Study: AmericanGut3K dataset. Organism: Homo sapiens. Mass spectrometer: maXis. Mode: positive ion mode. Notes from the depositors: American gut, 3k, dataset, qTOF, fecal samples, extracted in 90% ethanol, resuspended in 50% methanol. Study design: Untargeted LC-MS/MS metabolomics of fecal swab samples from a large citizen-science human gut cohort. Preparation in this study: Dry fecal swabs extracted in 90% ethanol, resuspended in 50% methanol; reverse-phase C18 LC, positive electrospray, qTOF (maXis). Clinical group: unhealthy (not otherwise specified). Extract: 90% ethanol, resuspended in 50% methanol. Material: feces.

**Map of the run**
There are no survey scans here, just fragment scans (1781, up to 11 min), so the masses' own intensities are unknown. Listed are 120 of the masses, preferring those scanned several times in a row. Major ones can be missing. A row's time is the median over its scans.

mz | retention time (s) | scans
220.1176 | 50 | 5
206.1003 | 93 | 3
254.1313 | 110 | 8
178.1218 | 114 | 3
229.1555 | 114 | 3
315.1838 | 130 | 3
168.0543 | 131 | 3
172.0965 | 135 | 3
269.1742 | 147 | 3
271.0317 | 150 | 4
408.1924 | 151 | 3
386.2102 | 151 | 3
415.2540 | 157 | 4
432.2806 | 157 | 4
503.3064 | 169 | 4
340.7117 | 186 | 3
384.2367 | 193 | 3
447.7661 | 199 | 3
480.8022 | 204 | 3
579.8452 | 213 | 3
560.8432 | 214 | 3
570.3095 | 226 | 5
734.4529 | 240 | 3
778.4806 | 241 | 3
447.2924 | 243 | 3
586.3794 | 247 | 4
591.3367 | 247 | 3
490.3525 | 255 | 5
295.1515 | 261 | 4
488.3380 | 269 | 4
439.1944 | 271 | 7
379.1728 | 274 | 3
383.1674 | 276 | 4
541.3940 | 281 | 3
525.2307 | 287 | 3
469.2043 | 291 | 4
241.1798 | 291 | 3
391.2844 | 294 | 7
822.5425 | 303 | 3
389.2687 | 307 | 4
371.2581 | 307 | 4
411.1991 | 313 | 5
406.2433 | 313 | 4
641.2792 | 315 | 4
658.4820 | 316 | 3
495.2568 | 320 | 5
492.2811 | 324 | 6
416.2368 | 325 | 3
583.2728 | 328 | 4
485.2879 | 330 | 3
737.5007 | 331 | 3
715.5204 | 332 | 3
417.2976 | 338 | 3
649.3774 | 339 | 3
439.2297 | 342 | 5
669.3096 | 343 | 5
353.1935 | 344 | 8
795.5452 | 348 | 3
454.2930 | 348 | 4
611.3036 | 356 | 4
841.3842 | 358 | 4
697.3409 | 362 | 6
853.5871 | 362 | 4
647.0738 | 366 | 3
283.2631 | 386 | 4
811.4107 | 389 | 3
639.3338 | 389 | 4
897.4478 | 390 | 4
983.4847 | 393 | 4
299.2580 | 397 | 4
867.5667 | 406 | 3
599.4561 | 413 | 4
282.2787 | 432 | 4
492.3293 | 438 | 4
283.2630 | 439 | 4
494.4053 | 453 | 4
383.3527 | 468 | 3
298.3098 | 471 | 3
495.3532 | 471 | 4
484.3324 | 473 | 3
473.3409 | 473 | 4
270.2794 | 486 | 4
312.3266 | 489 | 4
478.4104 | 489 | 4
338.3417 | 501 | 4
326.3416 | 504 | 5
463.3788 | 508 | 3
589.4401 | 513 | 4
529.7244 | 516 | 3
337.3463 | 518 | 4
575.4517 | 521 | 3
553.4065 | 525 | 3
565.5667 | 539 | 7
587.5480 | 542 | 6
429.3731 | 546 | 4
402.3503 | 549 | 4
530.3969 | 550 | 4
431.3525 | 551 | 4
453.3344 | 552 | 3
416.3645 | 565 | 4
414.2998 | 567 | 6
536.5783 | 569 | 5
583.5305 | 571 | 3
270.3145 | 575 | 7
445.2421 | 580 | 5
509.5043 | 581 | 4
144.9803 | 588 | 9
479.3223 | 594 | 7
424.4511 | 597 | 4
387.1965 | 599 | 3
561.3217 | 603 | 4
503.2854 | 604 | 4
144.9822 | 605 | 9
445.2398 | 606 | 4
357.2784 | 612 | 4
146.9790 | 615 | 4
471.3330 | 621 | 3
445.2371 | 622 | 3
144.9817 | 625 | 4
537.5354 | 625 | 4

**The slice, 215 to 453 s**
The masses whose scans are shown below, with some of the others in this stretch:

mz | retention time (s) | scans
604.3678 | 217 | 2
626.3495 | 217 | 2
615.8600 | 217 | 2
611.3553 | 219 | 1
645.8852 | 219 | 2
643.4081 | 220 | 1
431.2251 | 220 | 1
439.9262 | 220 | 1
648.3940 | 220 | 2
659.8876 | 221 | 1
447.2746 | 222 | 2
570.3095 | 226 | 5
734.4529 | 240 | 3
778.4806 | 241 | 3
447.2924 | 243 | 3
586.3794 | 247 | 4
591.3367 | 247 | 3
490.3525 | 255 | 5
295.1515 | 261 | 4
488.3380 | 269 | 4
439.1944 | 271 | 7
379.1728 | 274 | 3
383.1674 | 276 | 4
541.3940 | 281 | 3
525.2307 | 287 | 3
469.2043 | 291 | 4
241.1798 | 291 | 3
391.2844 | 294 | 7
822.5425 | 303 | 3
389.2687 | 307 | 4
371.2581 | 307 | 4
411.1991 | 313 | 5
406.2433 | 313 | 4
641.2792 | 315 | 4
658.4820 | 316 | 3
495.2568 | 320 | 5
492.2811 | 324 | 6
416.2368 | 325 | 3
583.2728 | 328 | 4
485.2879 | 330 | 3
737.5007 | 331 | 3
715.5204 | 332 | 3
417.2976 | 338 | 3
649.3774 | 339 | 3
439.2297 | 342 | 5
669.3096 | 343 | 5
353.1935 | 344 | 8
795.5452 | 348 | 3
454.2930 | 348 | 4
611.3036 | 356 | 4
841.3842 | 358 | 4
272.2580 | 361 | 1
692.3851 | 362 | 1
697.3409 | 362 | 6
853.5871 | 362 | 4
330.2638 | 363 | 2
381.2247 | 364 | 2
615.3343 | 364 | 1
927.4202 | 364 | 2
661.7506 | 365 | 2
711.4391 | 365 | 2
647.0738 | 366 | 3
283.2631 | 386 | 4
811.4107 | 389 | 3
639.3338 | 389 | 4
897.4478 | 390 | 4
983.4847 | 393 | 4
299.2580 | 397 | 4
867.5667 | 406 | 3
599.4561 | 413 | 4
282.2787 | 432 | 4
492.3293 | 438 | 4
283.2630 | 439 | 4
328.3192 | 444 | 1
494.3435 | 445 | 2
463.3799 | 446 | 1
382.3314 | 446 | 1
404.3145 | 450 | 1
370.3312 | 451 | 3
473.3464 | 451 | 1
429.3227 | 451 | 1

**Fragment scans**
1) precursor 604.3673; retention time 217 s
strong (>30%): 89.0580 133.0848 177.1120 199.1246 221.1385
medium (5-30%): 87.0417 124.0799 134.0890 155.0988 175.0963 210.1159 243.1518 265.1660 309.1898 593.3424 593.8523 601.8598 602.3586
Tentative composition C30H54NO11+. A better scan would help confirm this.

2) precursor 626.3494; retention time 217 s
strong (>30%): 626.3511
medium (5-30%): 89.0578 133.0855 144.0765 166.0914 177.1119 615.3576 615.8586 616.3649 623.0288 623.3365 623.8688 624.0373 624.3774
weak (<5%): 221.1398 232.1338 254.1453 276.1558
Tentative composition C30H53NNaO11+. Another ion of the same compound would help confirm this.

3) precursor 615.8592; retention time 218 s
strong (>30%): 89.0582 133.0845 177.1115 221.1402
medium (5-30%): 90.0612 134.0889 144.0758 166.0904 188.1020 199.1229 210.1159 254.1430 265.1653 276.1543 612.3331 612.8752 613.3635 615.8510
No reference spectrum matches. No formula scored well. Low-mass fragments fit 144.0758 C5H10N3O2+.

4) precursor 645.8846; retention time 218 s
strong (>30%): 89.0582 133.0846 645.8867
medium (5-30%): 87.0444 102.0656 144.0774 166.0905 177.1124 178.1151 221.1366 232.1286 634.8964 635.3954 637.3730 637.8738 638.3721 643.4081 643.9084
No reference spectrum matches. No formula scored well. Low-mass fragments fit 102.0656 C3H8N3O+, 87.0444 C4H7O2+.

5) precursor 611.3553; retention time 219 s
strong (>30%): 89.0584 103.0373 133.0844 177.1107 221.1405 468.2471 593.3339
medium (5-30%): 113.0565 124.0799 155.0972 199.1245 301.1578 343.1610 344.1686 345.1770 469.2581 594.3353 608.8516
Tentative composition C36H51O8+. A better scan would help confirm this.
Peak formulas, by exact mass:
469.2581 = C28H37O6+
468.2471 = C28H36O6+•
301.1578 = C22H21O+

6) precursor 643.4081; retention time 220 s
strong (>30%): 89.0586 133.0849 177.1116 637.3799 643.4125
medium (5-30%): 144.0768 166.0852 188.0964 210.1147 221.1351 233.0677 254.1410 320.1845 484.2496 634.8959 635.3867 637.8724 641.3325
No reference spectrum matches. No formula scored well. Low-mass fragments fit 89.0586 C4H9O2+.

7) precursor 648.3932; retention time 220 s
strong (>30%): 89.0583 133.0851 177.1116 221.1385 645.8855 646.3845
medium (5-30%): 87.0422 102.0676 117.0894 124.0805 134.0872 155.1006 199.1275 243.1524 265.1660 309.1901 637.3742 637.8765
Tentative composition C32H58NO12+. A better scan would help confirm this.
Peak formulas, by exact mass:
309.1901 = C14H29O7+
265.1660 = C15H23NO3+•
133.0851 = C6H13O3+
117.0894 = C6H13O2+
89.0583 = C4H9O2+

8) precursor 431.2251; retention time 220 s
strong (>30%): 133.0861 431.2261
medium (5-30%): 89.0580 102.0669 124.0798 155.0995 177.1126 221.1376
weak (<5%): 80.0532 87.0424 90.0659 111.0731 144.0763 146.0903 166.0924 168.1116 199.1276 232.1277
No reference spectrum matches. No formula scored well. Low-mass fragments fit 168.1116 C8H14N3O+, 133.0861 C6H13O3+.

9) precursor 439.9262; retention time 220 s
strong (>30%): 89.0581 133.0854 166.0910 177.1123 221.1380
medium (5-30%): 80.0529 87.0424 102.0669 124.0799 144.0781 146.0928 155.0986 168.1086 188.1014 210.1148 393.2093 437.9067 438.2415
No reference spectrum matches. No formula scored well. Low-mass fragments fit 133.0854 C6H13O3+.

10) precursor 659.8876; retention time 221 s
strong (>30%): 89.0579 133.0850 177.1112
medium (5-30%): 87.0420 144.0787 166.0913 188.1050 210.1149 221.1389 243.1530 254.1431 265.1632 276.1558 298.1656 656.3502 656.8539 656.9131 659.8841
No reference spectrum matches. No formula scored well.

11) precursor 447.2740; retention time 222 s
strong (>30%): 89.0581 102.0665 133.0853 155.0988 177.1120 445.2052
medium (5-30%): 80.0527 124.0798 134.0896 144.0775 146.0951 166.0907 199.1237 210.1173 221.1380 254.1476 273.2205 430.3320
Tentative composition C26H39O6+. A better scan would help confirm this. Some main peaks are unassigned, so the spectrum may be mixed.

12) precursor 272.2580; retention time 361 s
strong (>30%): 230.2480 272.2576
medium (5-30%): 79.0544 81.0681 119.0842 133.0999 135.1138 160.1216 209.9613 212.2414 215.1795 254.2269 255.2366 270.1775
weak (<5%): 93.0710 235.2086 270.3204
Tentative composition C16H34NO2+.

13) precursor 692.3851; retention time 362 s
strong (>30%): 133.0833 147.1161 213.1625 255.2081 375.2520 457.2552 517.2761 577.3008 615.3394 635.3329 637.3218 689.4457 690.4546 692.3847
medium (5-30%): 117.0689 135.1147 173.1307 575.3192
Tentative composition C33H58NO14+. A better scan would help confirm this.

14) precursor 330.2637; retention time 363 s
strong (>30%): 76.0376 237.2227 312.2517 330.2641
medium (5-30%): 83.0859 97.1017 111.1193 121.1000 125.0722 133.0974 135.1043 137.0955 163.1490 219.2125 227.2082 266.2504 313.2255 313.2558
Composition C18H36NO4+; not identified further. A better scan would help confirm this.

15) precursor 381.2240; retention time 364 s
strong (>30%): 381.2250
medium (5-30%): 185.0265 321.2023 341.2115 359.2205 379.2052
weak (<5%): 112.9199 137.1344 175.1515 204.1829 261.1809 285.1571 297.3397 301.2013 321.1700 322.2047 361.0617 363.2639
Tentative composition C19H34NaO6+.

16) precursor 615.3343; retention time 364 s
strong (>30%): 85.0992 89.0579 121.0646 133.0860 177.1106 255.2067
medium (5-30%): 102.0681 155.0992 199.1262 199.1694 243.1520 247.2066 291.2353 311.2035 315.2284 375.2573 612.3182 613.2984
Tentative composition C31H51O12+. A better scan would help confirm this.

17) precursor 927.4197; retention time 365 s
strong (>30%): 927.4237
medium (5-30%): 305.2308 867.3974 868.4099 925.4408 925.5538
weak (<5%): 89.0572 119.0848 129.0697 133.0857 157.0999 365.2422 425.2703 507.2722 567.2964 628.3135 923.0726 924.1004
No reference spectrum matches. No formula scored well. Losses from the precursor: C2H4O2 to 867.3974. Low-mass fragments fit 157.0999 C12H13+, 133.0857 C6H13O3+, 129.0697 C10H9+, 119.0848 C9H11+.

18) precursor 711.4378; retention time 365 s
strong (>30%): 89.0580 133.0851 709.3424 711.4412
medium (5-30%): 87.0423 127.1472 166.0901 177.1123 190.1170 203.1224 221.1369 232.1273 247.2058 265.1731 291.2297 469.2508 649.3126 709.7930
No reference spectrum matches. No formula scored well. Low-mass fragments fit 127.1472 C9H19+.

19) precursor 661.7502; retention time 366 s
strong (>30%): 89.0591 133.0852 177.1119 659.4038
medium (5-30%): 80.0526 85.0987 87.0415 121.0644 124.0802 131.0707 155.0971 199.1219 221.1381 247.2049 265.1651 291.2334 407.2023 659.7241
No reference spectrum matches. No formula scored well. Low-mass fragments fit 133.0852 C6H13O3+, 121.0644 C8H9O+, 89.0591 C4H9O2+.

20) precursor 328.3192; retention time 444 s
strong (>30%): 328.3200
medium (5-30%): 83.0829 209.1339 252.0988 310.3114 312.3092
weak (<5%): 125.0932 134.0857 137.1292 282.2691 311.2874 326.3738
Tentative composition C20H42NO2+.

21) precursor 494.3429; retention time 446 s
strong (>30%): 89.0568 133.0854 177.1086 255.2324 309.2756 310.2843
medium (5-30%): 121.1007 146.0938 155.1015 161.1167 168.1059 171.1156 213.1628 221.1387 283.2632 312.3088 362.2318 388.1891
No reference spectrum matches. No formula scored well. Low-mass fragments fit 171.1156 C13H15+, 161.1167 C8H17O3+, 133.0854 C6H13O3+, 121.1007 C9H13+.

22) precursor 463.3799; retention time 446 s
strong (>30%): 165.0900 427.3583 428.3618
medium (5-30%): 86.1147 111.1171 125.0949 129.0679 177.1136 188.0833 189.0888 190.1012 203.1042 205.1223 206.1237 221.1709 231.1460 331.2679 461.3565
Composition C29H51O4+; not identified further. A better scan would help confirm this.

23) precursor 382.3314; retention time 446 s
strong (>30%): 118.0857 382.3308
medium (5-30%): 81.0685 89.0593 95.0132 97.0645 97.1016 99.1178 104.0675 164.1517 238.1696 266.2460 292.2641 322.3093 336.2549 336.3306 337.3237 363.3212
Ion C23H44NO3+, likely [M+H]+ of C23H43NO3; structure open.
Peak formulas, by exact mass:
382.3308 = C23H44NO3+ (precursor)
322.3093 = C21H40NO+ (C2H4O2 lost)
266.2460 = C17H32NO+
118.0857 = C5H12NO2+
97.1016 = C7H13+
97.0645 = C6H9O+
95.0132 = C5H3O2+

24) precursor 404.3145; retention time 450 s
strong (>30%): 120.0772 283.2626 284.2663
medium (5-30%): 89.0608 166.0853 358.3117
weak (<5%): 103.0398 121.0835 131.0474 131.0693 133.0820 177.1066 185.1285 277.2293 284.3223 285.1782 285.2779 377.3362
Elutes with scan 23, and together they fit one molecule, C23H43NO3, as [M+H]+ there and [M+Na]+ here. Without that clue: Tentatively Phe-C16:0, CCCCCCCCCCCCCCCC(=O)NC(Cc1ccccc1)C(=O)O or a related isomer (C25H41NO3, [M+H]+). A better scan would help confirm this.
Peak formulas, by exact mass:
283.2626 = C18H35O2+
166.0853 = C9H12NO2+
Ranked candidates for C25H41NO3 [M+H]+:
Phe-C16:0, CCCCCCCCCCCCCCCC(=O)NC(Cc1ccccc1)C(=O)O (0.35)
not listed (0.65)

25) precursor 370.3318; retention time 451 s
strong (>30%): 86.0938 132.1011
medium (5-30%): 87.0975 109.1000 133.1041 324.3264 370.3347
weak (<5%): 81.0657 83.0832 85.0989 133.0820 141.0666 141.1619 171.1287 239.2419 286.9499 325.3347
Composition C22H44NO3+; not identified further. A better scan would help confirm this.
Peak formulas, by exact mass:
132.1011 = C6H14NO2+
109.1000 = C8H13+

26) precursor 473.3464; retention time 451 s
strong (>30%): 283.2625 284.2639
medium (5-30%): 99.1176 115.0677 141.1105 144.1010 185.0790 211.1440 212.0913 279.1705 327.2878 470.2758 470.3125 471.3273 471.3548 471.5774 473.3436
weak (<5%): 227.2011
Tentative composition C26H49O7+. A better scan would help confirm this.
Peak formulas, by exact mass:
473.3436 = C26H49O7+ (precursor)
327.2878 = C20H39O3+
283.2625 = C18H35O2+
185.0790 = C9H13O4+
Ranked candidates for C26H48O7 [M+H]+:
6-[2-(2-hexadecanoyloxyethoxy)ethoxy]-6-oxohexanoic acid, CCCCCCCCCCCCCCCC(=O)OCCOCCOC(=O)CCCCC(=O)O (in silico) (0.06)
bkos#36, CC1OC(OCCCCCCCCCCCCCCCCCC(=O)CC(=O)O)C(O)CC1O (0.04)
not listed (0.90)

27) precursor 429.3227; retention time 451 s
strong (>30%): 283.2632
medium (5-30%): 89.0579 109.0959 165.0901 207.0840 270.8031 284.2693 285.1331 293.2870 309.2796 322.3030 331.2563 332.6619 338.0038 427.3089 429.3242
Tentative composition C24H45O6+. A better scan would help confirm this.
Peak formulas, by exact mass:
283.2632 = C18H35O2+
165.0901 = C10H13O2+

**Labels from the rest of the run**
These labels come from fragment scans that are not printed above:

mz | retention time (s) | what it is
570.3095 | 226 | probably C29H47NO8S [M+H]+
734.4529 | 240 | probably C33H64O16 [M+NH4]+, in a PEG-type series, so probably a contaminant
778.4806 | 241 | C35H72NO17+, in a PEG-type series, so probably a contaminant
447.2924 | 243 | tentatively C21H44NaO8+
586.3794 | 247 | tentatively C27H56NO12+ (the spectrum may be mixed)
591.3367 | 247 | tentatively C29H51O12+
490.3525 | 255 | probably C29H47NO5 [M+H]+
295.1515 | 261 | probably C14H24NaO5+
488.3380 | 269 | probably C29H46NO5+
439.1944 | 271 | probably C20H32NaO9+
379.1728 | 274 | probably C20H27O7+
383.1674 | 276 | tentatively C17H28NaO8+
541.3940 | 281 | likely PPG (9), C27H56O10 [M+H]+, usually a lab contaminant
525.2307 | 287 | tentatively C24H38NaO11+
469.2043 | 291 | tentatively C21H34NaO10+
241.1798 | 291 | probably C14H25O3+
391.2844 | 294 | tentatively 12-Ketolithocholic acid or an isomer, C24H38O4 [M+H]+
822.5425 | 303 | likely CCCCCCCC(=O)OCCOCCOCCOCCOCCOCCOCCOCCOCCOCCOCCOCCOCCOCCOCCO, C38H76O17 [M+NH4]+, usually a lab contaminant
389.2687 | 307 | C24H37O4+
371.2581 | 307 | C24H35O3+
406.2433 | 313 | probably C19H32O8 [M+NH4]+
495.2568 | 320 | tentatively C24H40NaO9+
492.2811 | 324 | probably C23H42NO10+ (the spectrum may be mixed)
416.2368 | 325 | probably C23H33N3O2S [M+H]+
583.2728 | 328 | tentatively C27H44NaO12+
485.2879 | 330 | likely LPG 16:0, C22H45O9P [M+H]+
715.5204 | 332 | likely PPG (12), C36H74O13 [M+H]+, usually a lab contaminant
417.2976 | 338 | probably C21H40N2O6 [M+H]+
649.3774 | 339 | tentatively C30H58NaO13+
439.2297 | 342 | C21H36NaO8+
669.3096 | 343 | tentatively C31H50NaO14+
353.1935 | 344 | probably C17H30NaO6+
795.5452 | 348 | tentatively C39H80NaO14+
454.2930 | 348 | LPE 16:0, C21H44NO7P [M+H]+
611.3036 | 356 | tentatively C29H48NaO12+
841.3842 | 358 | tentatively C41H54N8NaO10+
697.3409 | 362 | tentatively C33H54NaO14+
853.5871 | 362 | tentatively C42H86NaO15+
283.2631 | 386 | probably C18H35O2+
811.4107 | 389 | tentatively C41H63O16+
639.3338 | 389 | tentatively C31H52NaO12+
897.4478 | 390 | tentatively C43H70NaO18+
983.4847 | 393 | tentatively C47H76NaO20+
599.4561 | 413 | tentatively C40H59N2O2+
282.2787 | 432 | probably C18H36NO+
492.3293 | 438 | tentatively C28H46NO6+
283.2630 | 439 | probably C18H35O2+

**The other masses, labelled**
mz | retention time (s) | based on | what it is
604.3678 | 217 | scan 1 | tentatively C30H54NO11+, in a PEG-type series, so probably a contaminant
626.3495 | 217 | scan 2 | tentatively C30H53NNaO11+
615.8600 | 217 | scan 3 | unlabelled
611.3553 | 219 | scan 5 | tentatively C36H51O8+
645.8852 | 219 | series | probably an ethoxylated polymer, in a series 44.026 Da apart in neutral mass
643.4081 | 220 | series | probably an ethoxylated polymer, in a series 44.026 Da apart in neutral mass
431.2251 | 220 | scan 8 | unlabelled
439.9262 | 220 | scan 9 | unlabelled
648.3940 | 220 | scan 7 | tentatively C32H58NO12+, in a PEG-type series, so probably a contaminant
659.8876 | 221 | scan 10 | unlabelled
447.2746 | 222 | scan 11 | tentatively C26H39O6+ (the spectrum may be mixed)
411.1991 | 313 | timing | probably [M+Na]+ of the molecule that gives 406.2433 (C19H32O8)
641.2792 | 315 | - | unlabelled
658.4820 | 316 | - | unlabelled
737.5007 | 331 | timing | probably [M+Na]+ of the molecule that gives 715.5204 (likely PPG (12)), usually a lab contaminant
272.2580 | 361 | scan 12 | tentatively C16H34NO2+
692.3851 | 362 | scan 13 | tentatively C33H58NO14+
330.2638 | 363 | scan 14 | probably C18H36NO4+
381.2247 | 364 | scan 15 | tentatively C19H34NaO6+
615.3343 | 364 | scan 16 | tentatively C31H51O12+
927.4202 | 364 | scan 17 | unlabelled
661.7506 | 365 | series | probably an ethoxylated polymer, in a series 44.026 Da apart in neutral mass
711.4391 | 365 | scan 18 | unlabelled
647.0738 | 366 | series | probably an ethoxylated polymer, in a series 44.026 Da apart in neutral mass
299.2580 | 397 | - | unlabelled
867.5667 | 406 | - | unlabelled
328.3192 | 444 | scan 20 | tentatively C20H42NO2+
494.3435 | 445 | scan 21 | unlabelled
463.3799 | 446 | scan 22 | probably C29H51O4+
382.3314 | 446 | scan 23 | probably C23H43NO3 [M+H]+
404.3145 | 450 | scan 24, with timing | tentatively Phe-C16:0 or an isomer, C25H41NO3 [M+H]+, though it may just be [M+Na]+ of the molecule that gives 382.3314 (C23H43NO3)
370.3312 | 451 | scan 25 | probably C22H44NO3+
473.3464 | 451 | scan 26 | tentatively C26H49O7+
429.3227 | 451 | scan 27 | tentatively C24H45O6+

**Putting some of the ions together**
- At 313 s, 2 masses probably come from one molecule, C19H32O8: 406.2433 [M+NH4]+ and 411.1991 [M+Na]+.
- At 332 s, 2 masses probably come from one molecule, likely PPG (12) (C36H74O13), usually a lab contaminant: 715.5204 [M+H]+ and 737.5007 [M+Na]+.